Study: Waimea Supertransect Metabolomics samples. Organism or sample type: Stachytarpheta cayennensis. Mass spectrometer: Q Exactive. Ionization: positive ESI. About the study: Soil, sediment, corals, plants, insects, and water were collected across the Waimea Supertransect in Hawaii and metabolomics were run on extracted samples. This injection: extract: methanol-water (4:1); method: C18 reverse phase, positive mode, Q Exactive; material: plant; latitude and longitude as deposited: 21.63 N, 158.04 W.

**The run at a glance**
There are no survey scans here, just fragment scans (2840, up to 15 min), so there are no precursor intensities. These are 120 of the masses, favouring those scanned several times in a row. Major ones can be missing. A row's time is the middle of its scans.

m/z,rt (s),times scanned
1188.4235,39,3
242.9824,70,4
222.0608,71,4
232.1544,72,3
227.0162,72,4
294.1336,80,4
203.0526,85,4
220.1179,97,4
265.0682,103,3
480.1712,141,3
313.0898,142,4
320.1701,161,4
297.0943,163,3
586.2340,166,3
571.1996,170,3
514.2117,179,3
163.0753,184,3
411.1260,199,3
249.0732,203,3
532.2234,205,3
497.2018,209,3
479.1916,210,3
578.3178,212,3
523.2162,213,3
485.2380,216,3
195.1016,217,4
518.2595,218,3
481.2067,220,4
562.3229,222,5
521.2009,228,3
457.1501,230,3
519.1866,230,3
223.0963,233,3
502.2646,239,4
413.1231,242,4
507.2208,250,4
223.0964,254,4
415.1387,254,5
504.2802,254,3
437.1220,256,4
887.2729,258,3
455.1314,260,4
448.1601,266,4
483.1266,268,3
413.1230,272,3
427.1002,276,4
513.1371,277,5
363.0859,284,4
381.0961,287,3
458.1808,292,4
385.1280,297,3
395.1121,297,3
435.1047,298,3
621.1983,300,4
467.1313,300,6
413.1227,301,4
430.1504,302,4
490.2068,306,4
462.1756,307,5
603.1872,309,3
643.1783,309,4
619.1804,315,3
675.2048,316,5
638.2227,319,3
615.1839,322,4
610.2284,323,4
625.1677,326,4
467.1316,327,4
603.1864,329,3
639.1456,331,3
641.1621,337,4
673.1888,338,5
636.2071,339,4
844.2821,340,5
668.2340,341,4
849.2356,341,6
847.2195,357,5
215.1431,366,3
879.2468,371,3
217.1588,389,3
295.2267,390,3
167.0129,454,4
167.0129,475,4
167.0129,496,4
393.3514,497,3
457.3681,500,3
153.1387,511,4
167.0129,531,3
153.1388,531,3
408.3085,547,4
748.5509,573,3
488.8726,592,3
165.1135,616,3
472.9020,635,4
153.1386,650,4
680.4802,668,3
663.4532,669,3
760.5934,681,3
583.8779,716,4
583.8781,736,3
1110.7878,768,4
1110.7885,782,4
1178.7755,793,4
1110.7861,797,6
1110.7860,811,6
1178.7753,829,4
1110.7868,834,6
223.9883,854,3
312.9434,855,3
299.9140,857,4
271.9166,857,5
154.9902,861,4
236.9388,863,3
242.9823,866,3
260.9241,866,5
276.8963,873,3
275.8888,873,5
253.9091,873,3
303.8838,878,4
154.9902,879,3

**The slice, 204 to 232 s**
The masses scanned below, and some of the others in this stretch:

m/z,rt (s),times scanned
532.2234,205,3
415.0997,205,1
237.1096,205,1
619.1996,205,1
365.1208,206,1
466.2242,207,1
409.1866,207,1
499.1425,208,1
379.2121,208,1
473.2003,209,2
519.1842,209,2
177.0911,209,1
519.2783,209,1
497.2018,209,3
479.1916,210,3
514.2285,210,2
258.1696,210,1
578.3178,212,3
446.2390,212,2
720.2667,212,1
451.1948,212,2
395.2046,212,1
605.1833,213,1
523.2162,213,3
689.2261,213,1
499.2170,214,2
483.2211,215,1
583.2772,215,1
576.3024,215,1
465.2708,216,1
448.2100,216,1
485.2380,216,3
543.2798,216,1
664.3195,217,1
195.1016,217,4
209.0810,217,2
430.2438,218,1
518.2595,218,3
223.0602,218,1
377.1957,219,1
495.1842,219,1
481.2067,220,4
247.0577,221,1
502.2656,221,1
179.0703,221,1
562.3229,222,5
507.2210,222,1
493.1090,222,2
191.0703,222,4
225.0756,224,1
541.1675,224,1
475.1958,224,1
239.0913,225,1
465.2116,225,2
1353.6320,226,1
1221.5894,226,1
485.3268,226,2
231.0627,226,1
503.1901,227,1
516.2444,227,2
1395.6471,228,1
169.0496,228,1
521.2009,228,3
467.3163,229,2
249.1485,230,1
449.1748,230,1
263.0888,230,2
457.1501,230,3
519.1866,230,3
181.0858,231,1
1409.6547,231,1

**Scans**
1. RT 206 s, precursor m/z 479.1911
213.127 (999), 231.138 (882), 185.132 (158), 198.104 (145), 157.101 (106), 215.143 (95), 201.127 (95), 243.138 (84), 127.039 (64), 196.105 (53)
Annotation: Composition C24H31O10+; not identified further.
Peak formulas, by exact mass:
  243.138 C16H19O2+
  231.138 C15H19O2+
  215.143 C15H19O+
  213.127 C15H17O+
  201.127 C14H17O+
  198.104 C14H14O+•
  185.132 C14H17+
  157.101 C12H13+
  127.039 C6H7O3+

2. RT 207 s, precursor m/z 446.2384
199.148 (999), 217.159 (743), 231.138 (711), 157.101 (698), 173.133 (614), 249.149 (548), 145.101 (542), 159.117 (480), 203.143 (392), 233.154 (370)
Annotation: Ion C21H36NO9+, likely [M+NH4]+ of C21H32O9; structure open.
Peak formulas, by exact mass:
  249.149 C15H21O3+ loss of C6H15NO6
  233.154 C15H21O2+
  231.138 C15H19O2+
  217.159 C15H21O+
  203.143 C14H19O+
  199.148 C15H19+
  173.133 C13H17+
  159.117 C12H15+
  157.101 C12H13+
  145.101 C11H13+

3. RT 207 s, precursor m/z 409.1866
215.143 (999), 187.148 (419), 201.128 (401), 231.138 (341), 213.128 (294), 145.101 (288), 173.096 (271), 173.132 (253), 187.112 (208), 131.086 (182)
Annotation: Composition C21H29O8+; not identified further.
Peak formulas, by exact mass:
  231.138 C15H19O2+ loss of C6H10O6
  215.143 C15H19O+ loss of C6H10O7
  213.128 C15H17O+ loss of C6H12O7
  201.128 C14H17O+
  187.148 C14H19+
  187.112 C13H15O+
  173.132 C13H17+
  173.096 C12H13O+
  145.101 C11H13+
  131.086 C10H11+

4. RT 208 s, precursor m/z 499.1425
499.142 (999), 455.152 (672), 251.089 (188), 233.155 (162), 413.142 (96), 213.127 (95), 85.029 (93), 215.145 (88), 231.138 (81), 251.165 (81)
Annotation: Ion C20H28NaO13+, likely [M+Na]+ of C20H28O13; structure open.
Peak formulas, by exact mass:
  499.142 precursor
  455.152 C19H28NaO11+ loss of CO2
  413.142 C17H26NaO10+ loss of C3H2O3
  251.165 C15H23O3+
  251.089 C11H16NaO5+
  233.155 C15H21O2+
  231.138 C15H19O2+
  213.127 C15H17O+
  85.029 C4H5O2+

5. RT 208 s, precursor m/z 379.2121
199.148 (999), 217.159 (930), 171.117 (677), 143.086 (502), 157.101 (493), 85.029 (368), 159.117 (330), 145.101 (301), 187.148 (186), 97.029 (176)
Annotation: Composition C21H31O6+; not identified further.
Peak formulas, by exact mass:
  217.159 C15H21O+ loss of C6H10O5
  199.148 C15H19+ loss of C6H12O6
  187.148 C14H19+ loss of C7H12O6
  171.117 C13H15+
  159.117 C12H15+
  157.101 C12H13+
  145.101 C11H13+
  143.086 C11H11+
  97.029 C5H5O2+
  85.029 C4H5O2+

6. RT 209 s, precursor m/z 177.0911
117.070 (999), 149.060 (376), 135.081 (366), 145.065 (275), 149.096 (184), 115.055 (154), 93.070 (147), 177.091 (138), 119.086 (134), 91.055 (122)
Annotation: Composition C11H13O2+; not identified further.
Peak formulas, by exact mass:
  177.091 precursor
  149.096 C10H13O+ loss of CO
  149.060 C9H9O2+ loss of C2H4
  145.065 C10H9O+ loss of CH4O
  135.081 C9H11O+ loss of C2H2O
  119.086 C9H11+ loss of C2H2O2
  117.070 C9H9+ loss of C2H4O2
  115.055 C9H7+ loss of C2H6O2
  93.070 C7H9+ loss of C4H4O2
  91.055 C7H7+ loss of C4H6O2

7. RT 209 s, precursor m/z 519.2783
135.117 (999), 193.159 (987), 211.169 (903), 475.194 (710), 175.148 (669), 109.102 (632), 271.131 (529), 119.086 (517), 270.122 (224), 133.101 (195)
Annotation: Composition C25H43O11+; not identified further. Class: Fatty Acyls.
Peak formulas, by exact mass:
  211.169 C13H23O2+
  193.159 C13H21O+
  175.148 C13H19+
  135.117 C10H15+
  133.101 C10H13+
  119.086 C9H11+
  109.102 C8H13+

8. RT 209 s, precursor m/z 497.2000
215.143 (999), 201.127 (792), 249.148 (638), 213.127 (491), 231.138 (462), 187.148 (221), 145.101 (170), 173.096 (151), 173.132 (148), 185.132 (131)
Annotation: Ion C24H33O11+, likely [M+H]+ of C24H32O11; structure open.
Peak formulas, by exact mass:
  249.148 C15H21O3+
  231.138 C15H19O2+
  215.143 C15H19O+
  213.127 C15H17O+
  201.127 C14H17O+
  187.148 C14H19+
  185.132 C14H17+
  173.132 C13H17+
  173.096 C12H13O+
  145.101 C11H13+

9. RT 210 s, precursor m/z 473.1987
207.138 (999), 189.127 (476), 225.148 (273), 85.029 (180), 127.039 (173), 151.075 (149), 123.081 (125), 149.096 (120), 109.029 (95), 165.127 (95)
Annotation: Ion C20H34NaO11+, likely [M+Na]+ of C20H34O11; structure open. This scan alone may not settle the call.
Peak formulas, by exact mass:
  225.148 C13H21O3+
  207.138 C13H19O2+
  189.127 C13H17O+
  165.127 C11H17O+
  151.075 C9H11O2+
  149.096 C10H13O+
  127.039 C6H7O3+
  123.081 C8H11O+
  109.029 C6H5O2+
  85.029 C4H5O2+

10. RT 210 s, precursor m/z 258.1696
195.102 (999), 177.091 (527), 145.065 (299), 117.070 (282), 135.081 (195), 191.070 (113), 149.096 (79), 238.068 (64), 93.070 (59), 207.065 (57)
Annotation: Ion C13H24NO4+, likely [M+NH4]+ of C13H20O4; structure open.
Peak formulas, by exact mass:
  195.102 C11H15O3+
  177.091 C11H13O2+
  149.096 C10H13O+
  145.065 C10H9O+
  135.081 C9H11O+
  117.070 C9H9+
  93.070 C7H9+ loss of C6H15NO4

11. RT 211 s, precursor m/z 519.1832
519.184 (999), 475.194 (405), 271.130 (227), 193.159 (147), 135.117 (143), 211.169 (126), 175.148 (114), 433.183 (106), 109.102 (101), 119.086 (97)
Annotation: Appears at about the same time as scan 8, and the two masses fit one molecule, C24H32O11, as [M+H]+ there and [M+Na]+ here. The ion is then C24H32NaO11+.
Peak formulas, by exact mass:
  519.184 precursor
  475.194 C23H32NaO9+ loss of CO2
  433.183 C21H30NaO8+ loss of C3H2O3
  271.130 C15H20NaO3+
  211.169 C13H23O2+
  193.159 C13H21O+
  175.148 C13H19+
  135.117 C10H15+
  119.086 C9H11+
  109.102 C8H13+

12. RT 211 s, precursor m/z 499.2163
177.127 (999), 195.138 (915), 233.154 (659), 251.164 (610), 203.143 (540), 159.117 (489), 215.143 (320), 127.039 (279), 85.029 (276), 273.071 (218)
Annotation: Composition C24H35O11+; not identified further.
Peak formulas, by exact mass:
  251.164 C15H23O3+
  233.154 C15H21O2+
  215.143 C15H19O+
  203.143 C14H19O+
  195.138 C12H19O2+
  177.127 C12H17O+
  159.117 C12H15+
  127.039 C6H7O3+
  85.029 C4H5O2+

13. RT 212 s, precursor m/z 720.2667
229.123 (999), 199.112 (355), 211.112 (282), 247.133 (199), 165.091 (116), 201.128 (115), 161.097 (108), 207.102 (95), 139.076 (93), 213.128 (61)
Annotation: Ranked ion formulas (unconfirmed): C26H46N3O20+ 0.22; C38H42NO13+ 0.12. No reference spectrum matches.

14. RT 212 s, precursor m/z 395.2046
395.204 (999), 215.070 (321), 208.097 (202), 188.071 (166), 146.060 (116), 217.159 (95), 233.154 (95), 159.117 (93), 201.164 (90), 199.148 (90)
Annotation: Fragments with one fitting formula: 159.117 C12H15+. No confident formula. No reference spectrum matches.

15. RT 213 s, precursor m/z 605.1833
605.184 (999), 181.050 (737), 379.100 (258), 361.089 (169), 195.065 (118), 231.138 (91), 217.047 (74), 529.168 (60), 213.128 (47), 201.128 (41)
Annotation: Ion C27H34NaO14+, likely [M+Na]+ of C27H34O14; structure open. This scan alone may not settle the call.
Peak formulas, by exact mass:
  605.184 precursor
  529.168 C25H30NaO11+ loss of C2H4O3
  379.100 C16H20NaO9+
  361.089 C16H18NaO8+
  231.138 C15H19O2+
  217.047 C10H10NaO4+
  213.128 C15H17O+
  201.128 C14H17O+
  195.065 C10H11O4+
  181.050 C9H9O4+

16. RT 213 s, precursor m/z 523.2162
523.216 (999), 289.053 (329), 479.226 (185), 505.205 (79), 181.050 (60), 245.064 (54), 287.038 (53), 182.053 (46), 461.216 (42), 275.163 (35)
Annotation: Ion C24H36NaO11+, likely [M+Na]+ of C24H36O11; structure open.
Peak formulas, by exact mass:
  523.216 precursor
  505.205 C24H34NaO10+ loss of H2O
  479.226 C23H36NaO9+ loss of CO2
  461.216 C23H34NaO8+ loss of CH2O3
  289.053 C9H14NaO9+
  287.038 C9H12NaO9+
  275.163 C15H24NaO3+
  245.064 C8H14NaO7+
  181.050 C9H9O4+

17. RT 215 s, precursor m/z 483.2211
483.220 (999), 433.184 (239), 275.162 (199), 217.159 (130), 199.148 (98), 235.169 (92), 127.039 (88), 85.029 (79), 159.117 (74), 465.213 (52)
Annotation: Neutral losses: C12H20O10 to 159.117. Fragments with one fitting formula: 159.117 C12H15+, 127.039 C6H7O3+, 85.029 C4H5O2+. Ranked ion formulas (unconfirmed): C22H36NaO10+ 0.27. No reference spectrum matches.

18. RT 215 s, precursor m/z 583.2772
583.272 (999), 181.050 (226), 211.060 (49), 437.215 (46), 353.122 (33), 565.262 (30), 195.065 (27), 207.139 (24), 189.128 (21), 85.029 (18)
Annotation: Fragments with one fitting formula: 85.029 C4H5O2+. No confident formula. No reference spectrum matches.

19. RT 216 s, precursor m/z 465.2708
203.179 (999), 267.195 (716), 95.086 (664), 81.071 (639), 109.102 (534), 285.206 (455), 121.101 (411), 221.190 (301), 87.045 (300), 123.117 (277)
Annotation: Ion C22H41O10+, likely [M+H]+ of C22H40O10; structure open.
Peak formulas, by exact mass:
  285.206 C16H29O4+ loss of C6H12O6
  267.195 C16H27O3+ loss of C6H14O7
  221.190 C15H25O+
  203.179 C15H23+
  123.117 C9H15+
  121.101 C9H13+
  109.102 C8H13+
  95.086 C7H11+
  87.045 C4H7O2+
  81.071 C6H9+

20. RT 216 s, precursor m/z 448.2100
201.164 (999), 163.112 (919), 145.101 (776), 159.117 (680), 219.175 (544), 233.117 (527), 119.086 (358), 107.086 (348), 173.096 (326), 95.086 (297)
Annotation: Fragments with one fitting formula: 163.112 C11H15O+, 159.117 C12H15+, 145.101 C11H13+, 119.086 C9H11+, 107.086 C8H11+, 95.086 C7H11+. Ranked ion formulas (unconfirmed): C20H35NO8P+ 0.25. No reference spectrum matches.

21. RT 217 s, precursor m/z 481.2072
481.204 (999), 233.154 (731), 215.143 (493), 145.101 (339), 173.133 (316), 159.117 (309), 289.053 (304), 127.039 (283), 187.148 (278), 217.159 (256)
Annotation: Ranked ion formulas (unconfirmed): C24H33O10+ 0.84; C25H37O5S2+ 0.12. The first would be C24H32O10 as [M+H]+. Under C24H33O10+: fragment formulas: 233.154 C15H21O2+, 217.159 C15H21O+, 215.143 C15H19O+, 187.148 C14H19+, 173.133 C13H17+, 159.117 C12H15+, 145.101 C11H13+, 127.039 C6H7O3+. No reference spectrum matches.

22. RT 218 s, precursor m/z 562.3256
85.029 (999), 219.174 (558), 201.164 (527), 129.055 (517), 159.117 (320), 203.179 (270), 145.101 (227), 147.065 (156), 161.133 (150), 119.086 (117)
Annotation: Fragments with one fitting formula: 161.133 C12H17+, 159.117 C12H15+, 145.101 C11H13+, 129.055 C6H9O3+, 119.086 C9H11+, 85.029 C4H5O2+. No confident formula. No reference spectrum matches.

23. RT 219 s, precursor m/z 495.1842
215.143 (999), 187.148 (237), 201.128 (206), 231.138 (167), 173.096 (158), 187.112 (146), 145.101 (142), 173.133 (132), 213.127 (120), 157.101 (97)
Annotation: Fragments with one fitting formula: 173.133 C13H17+, 157.101 C12H13+, 145.101 C11H13+. Ranked ion formulas (unconfirmed): C24H31O11+ 0.25. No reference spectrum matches.

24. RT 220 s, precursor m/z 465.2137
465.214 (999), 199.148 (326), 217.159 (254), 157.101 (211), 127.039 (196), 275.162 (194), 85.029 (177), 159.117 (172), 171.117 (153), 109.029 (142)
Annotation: Ranked ion formulas (unconfirmed): C25H29N4O5+ 0.57. The first would be C25H28N4O5 as [M+H]+. Under C25H29N4O5+: assigned product ions: 217.159 C15H21O+, 199.148 C15H19+, 171.117 C13H15+, 159.117 C12H15+, 157.101 C12H13+, 127.039 C6H7O3+, 109.029 C6H5O2+, 85.029 C4H5O2+. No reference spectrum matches.

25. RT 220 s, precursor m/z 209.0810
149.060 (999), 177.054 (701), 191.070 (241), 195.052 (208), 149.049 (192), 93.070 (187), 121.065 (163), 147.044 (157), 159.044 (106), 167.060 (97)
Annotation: Composition C11H13O4+; not identified further.
Peak formulas, by exact mass:
  191.070 C11H11O3+ loss of H2O
  177.054 C10H9O3+ loss of CH4O
  159.044 C10H7O2+
  149.060 C9H9O2+ loss of C2H4O2
  147.044 C9H7O2+ loss of C2H6O2
  121.065 C8H9O+ loss of C3H4O3
  93.070 C7H9+ loss of C4H4O4

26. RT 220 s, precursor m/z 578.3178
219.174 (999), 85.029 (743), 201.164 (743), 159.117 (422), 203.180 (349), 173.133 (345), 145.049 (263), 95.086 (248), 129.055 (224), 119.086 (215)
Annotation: Ion C27H48NO12+, likely [M+NH4]+ of C27H44O12; structure open.
Peak formulas, by exact mass:
  219.174 C15H23O+
  203.180 C15H23+
  201.164 C15H21+
  173.133 C13H17+
  159.117 C12H15+
  145.049 C6H9O4+
  129.055 C6H9O3+
  119.086 C9H11+
  95.086 C7H11+
  85.029 C4H5O2+

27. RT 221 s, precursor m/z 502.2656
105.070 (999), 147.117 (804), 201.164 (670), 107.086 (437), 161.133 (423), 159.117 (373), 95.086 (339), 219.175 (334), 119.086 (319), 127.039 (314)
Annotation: Ion C24H40NO10+, likely [M+NH4]+ of C24H36O10; structure open.
Peak formulas, by exact mass:
  219.175 C15H23O+
  201.164 C15H21+
  161.133 C12H17+
  159.117 C12H15+
  147.117 C11H15+
  127.039 C6H7O3+
  119.086 C9H11+
  107.086 C8H11+
  105.070 C8H9+
  95.086 C7H11+

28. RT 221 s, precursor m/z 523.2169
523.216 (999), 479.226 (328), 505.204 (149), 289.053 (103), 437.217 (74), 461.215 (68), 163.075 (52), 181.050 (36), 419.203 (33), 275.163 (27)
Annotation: Best ion formula, uncertain: C24H36NaO11+.
Peak formulas, by exact mass:
  523.216 precursor
  505.204 C24H34NaO10+ loss of H2O
  479.226 C23H36NaO9+ loss of CO2
  461.215 C23H34NaO8+ loss of CH2O3
  437.217 C23H33O8+ loss of CH3NaO3
  289.053 C9H14NaO9+
  275.163 C15H24NaO3+
  181.050 C9H9O4+
  163.075 C10H11O2+

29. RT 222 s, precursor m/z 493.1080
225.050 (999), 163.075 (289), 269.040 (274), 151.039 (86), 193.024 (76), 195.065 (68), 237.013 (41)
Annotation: No confident formula. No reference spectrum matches.

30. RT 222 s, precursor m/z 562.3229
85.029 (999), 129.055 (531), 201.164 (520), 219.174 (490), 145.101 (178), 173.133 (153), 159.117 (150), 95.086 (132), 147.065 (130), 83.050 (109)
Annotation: Ion C27H48NO11+, likely [M+NH4]+ of C27H44O11; structure open.
Peak formulas, by exact mass:
  219.174 C15H23O+
  201.164 C15H21+
  173.133 C13H17+
  159.117 C12H15+
  147.065 C6H11O4+
  145.101 C11H13+
  129.055 C6H9O3+
  95.086 C7H11+
  85.029 C4H5O2+
  83.050 C5H7O+

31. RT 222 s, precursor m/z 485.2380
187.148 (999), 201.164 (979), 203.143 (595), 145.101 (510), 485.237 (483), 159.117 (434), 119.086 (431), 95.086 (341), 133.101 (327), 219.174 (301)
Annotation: Comes out with scan 27, and together they fit one molecule, C24H36O10, as [M+NH4]+ there and [M+H]+ here. So this ion is probably C24H37O10+.
Peak formulas, by exact mass:
  485.237 precursor
  219.174 C15H23O+
  203.143 C14H19O+
  201.164 C15H21+
  187.148 C14H19+
  159.117 C12H15+
  145.101 C11H13+
  133.101 C10H13+
  119.086 C9H11+
  95.086 C7H11+

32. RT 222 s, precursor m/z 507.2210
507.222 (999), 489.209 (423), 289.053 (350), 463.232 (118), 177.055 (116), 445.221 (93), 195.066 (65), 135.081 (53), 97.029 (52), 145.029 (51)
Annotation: Appears at about the same time as scan 27, and the two masses fit one molecule, C24H36O10, as [M+NH4]+ there and [M+Na]+ here. The ion is then C24H36NaO10+.
Peak formulas, by exact mass:
  507.222 precursor
  489.209 C24H34NaO9+ loss of H2O
  463.232 C23H36NaO8+ loss of CO2
  445.221 C23H34NaO7+ loss of CH2O3
  289.053 C9H14NaO9+
  195.066 C10H11O4+
  177.055 C10H9O3+
  145.029 C9H5O2+
  135.081 C9H11O+
  97.029 C5H5O2+

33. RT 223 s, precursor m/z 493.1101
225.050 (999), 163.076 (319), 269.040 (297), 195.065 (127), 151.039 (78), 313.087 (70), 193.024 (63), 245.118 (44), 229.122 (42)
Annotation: Ranked ion formulas (unconfirmed): C22H25N2O7S2+ 0.38. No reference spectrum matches.

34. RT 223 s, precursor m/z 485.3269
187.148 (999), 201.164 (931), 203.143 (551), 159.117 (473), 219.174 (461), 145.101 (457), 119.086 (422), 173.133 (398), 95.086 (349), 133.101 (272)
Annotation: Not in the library, but it fragments like ilexgeninA (CC1CCC2(C(=O)O)CCC3(C)C(=CCC4C5(C)CCC(O)C(C)(C(=O)O)C5CCC43C)C2C1(C)O) offset by -18.0106 = -H2O. Ion formula C30H45O5+. Likely change: water lost: an anhydro form, or an in-source dehydration ion of the same compound. Treat the relationship as a lead only.
Peak formulas, by exact mass:
  219.174 C15H23O+
  203.143 C14H19O+
  201.164 C15H21+
  187.148 C14H19+
  173.133 C13H17+
  159.117 C12H15+
  145.101 C11H13+
  133.101 C10H13+
  119.086 C9H11+
  95.086 C7H11+

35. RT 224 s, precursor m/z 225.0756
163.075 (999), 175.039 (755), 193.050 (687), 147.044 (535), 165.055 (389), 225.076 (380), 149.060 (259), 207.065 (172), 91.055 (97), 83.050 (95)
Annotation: Composition C11H13O5+; not identified further.
Peak formulas, by exact mass:
  225.076 precursor
  207.065 C11H11O4+ loss of H2O
  193.050 C10H9O4+ loss of CH4O
  175.039 C10H7O3+
  165.055 C9H9O3+ loss of C2H4O2
  163.075 C10H11O2+ loss of CH2O3
  149.060 C9H9O2+ loss of C2H4O3
  147.044 C9H7O2+ loss of C2H6O3
  91.055 C7H7+ loss of C4H6O5
  83.050 C5H7O+ loss of C6H6O4

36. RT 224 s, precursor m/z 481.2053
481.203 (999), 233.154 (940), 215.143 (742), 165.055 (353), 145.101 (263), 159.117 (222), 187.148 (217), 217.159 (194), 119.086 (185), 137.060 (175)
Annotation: Fragments with one fitting formula: 159.117 C12H15+, 145.101 C11H13+, 119.086 C9H11+. Ranked ion formulas (unconfirmed): C22H34NaO10+ 0.18. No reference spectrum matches.

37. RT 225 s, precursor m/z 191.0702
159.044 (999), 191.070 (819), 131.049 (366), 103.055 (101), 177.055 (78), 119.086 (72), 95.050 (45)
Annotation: Composition C11H11O3+; not identified further.
Peak formulas, by exact mass:
  191.070 precursor
  177.055 C10H9O3+ loss of CH2
  159.044 C10H7O2+ loss of CH4O
  131.049 C9H7O+ loss of C2H4O2
  119.086 C9H11+ loss of C2O3
  103.055 C8H7+ loss of C3H4O3
  95.050 C6H7O+ loss of C5H4O2

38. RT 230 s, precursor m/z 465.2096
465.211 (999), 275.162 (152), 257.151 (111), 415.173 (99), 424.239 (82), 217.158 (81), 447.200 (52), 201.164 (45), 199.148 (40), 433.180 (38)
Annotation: Best ion formula, uncertain: C22H34NaO9+. This scan alone may not settle the call.
Peak formulas, by exact mass:
  465.211 precursor
  447.200 C22H32NaO8+ loss of H2O
  275.162 C15H24NaO3+ loss of C7H10O6
  257.151 C15H22NaO2+
  217.158 C15H21O+
  201.164 C15H21+
  199.148 C15H19+

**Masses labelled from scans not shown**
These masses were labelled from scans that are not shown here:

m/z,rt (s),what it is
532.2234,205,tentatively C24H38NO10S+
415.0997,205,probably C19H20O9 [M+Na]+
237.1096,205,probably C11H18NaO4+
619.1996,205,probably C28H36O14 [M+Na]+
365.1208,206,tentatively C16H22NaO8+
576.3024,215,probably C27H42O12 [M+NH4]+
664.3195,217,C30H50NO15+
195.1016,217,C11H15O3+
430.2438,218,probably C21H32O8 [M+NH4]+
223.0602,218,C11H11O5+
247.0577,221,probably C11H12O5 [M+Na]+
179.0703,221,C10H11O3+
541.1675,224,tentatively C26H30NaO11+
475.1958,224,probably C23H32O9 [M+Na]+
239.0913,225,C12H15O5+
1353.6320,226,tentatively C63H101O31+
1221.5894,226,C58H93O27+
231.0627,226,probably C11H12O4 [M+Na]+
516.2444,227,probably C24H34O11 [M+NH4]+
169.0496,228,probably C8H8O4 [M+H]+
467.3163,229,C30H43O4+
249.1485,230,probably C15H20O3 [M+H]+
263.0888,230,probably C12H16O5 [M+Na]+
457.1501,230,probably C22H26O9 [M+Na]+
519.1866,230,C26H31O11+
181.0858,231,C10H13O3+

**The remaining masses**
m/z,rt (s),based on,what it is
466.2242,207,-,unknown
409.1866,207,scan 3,C21H29O8+
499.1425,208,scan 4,probably C20H28O13 [M+Na]+
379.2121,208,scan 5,C21H31O6+
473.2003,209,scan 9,probably C20H34O11 [M+Na]+
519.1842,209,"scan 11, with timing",probably [M+Na]+ of the molecule that gives 497.2018 (C24H32O11)
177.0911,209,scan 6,C11H13O2+
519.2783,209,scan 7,C25H43O11+
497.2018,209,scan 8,probably C24H32O11 [M+H]+
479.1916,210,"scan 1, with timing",probably [M+H-H2O]+ of the molecule that gives 497.2018 (C24H32O11)
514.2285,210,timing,probably [M+NH4]+ of the molecule that gives 497.2018 (C24H32O11)
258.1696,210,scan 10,probably C13H20O4 [M+NH4]+
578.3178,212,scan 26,probably C27H44O12 [M+NH4]+
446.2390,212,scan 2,probably C21H32O9 [M+NH4]+
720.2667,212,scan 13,unknown
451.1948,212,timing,probably [M+Na]+ of the molecule that gives 446.2390 (C21H32O9)
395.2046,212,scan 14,unknown
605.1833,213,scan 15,probably C27H34O14 [M+Na]+
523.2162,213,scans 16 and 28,probably C24H36O11 [M+Na]+
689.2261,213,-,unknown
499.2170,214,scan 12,C24H35O11+
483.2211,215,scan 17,unknown
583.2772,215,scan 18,unknown
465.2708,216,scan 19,probably C22H40O10 [M+H]+
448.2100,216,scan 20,unknown
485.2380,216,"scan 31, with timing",probably [M+H]+ of the molecule that gives 502.2656 (C24H36O10)
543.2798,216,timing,probably [M+H-H2O]+ of the molecule that gives 578.3178 (C27H44O12)
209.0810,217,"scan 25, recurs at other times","C11H13O4+ (perhaps background, or a peak's tail)"
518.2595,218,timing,probably [M+NH4]+ of the molecule that gives 523.2162 (C24H36O11)
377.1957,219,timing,probably [M+H-2H2O]+ of the molecule that gives 430.2438 (C21H32O8)
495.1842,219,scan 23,unknown
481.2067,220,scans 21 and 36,unknown
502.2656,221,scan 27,probably C24H36O10 [M+NH4]+
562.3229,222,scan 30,probably C27H44O11 [M+NH4]+
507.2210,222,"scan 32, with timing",probably [M+Na]+ of the molecule that gives 502.2656 (C24H36O10)
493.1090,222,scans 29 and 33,unknown
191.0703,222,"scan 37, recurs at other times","C11H11O3+ (perhaps background, or a peak's tail)"
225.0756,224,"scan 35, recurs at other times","C11H13O5+ (perhaps background, or a peak's tail)"
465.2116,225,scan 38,tentatively C22H34NaO9+
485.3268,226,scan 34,C30H45O5+
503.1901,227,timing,probably [2M+Na]+ of the molecule that gives 263.0888 (C12H16O5)
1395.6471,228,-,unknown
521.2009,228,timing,probably [M+Na]+ of the molecule that gives 516.2444 (C24H34O11)
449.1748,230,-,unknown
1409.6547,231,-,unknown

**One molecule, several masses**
- At 209 s, 4 masses probably come from one molecule, C24H32O11: 497.2018 [M+H]+, 519.1842 [M+Na]+, 514.2285 [M+NH4]+ and 479.1916 [M+H-H2O]+.
- At 212 s, 2 masses probably come from one molecule, C27H44O12: 578.3178 [M+NH4]+ and 543.2798 [M+H-H2O]+.
- At 212 s, 2 masses probably come from one molecule, C21H32O9: 446.2390 [M+NH4]+ and 451.1948 [M+Na]+.
- At 213 s, 2 masses probably come from one molecule, C24H36O11: 523.2162 [M+Na]+ and 518.2595 [M+NH4]+.
- At 218 s, 2 masses probably come from one molecule, C21H32O8: 430.2438 [M+NH4]+ and 377.1957 [M+H-2H2O]+.
- At 221 s, 3 masses probably come from one molecule, C24H36O10: 502.2656 [M+NH4]+, 485.2380 [M+H]+ and 507.2210 [M+Na]+.
- At 227 s, 2 masses probably come from one molecule, C24H34O11: 516.2444 [M+NH4]+ and 521.2009 [M+Na]+.
- At 230 s, 2 masses probably come from one molecule, C12H16O5: 263.0888 [M+Na]+ and 503.1901 [2M+Na]+.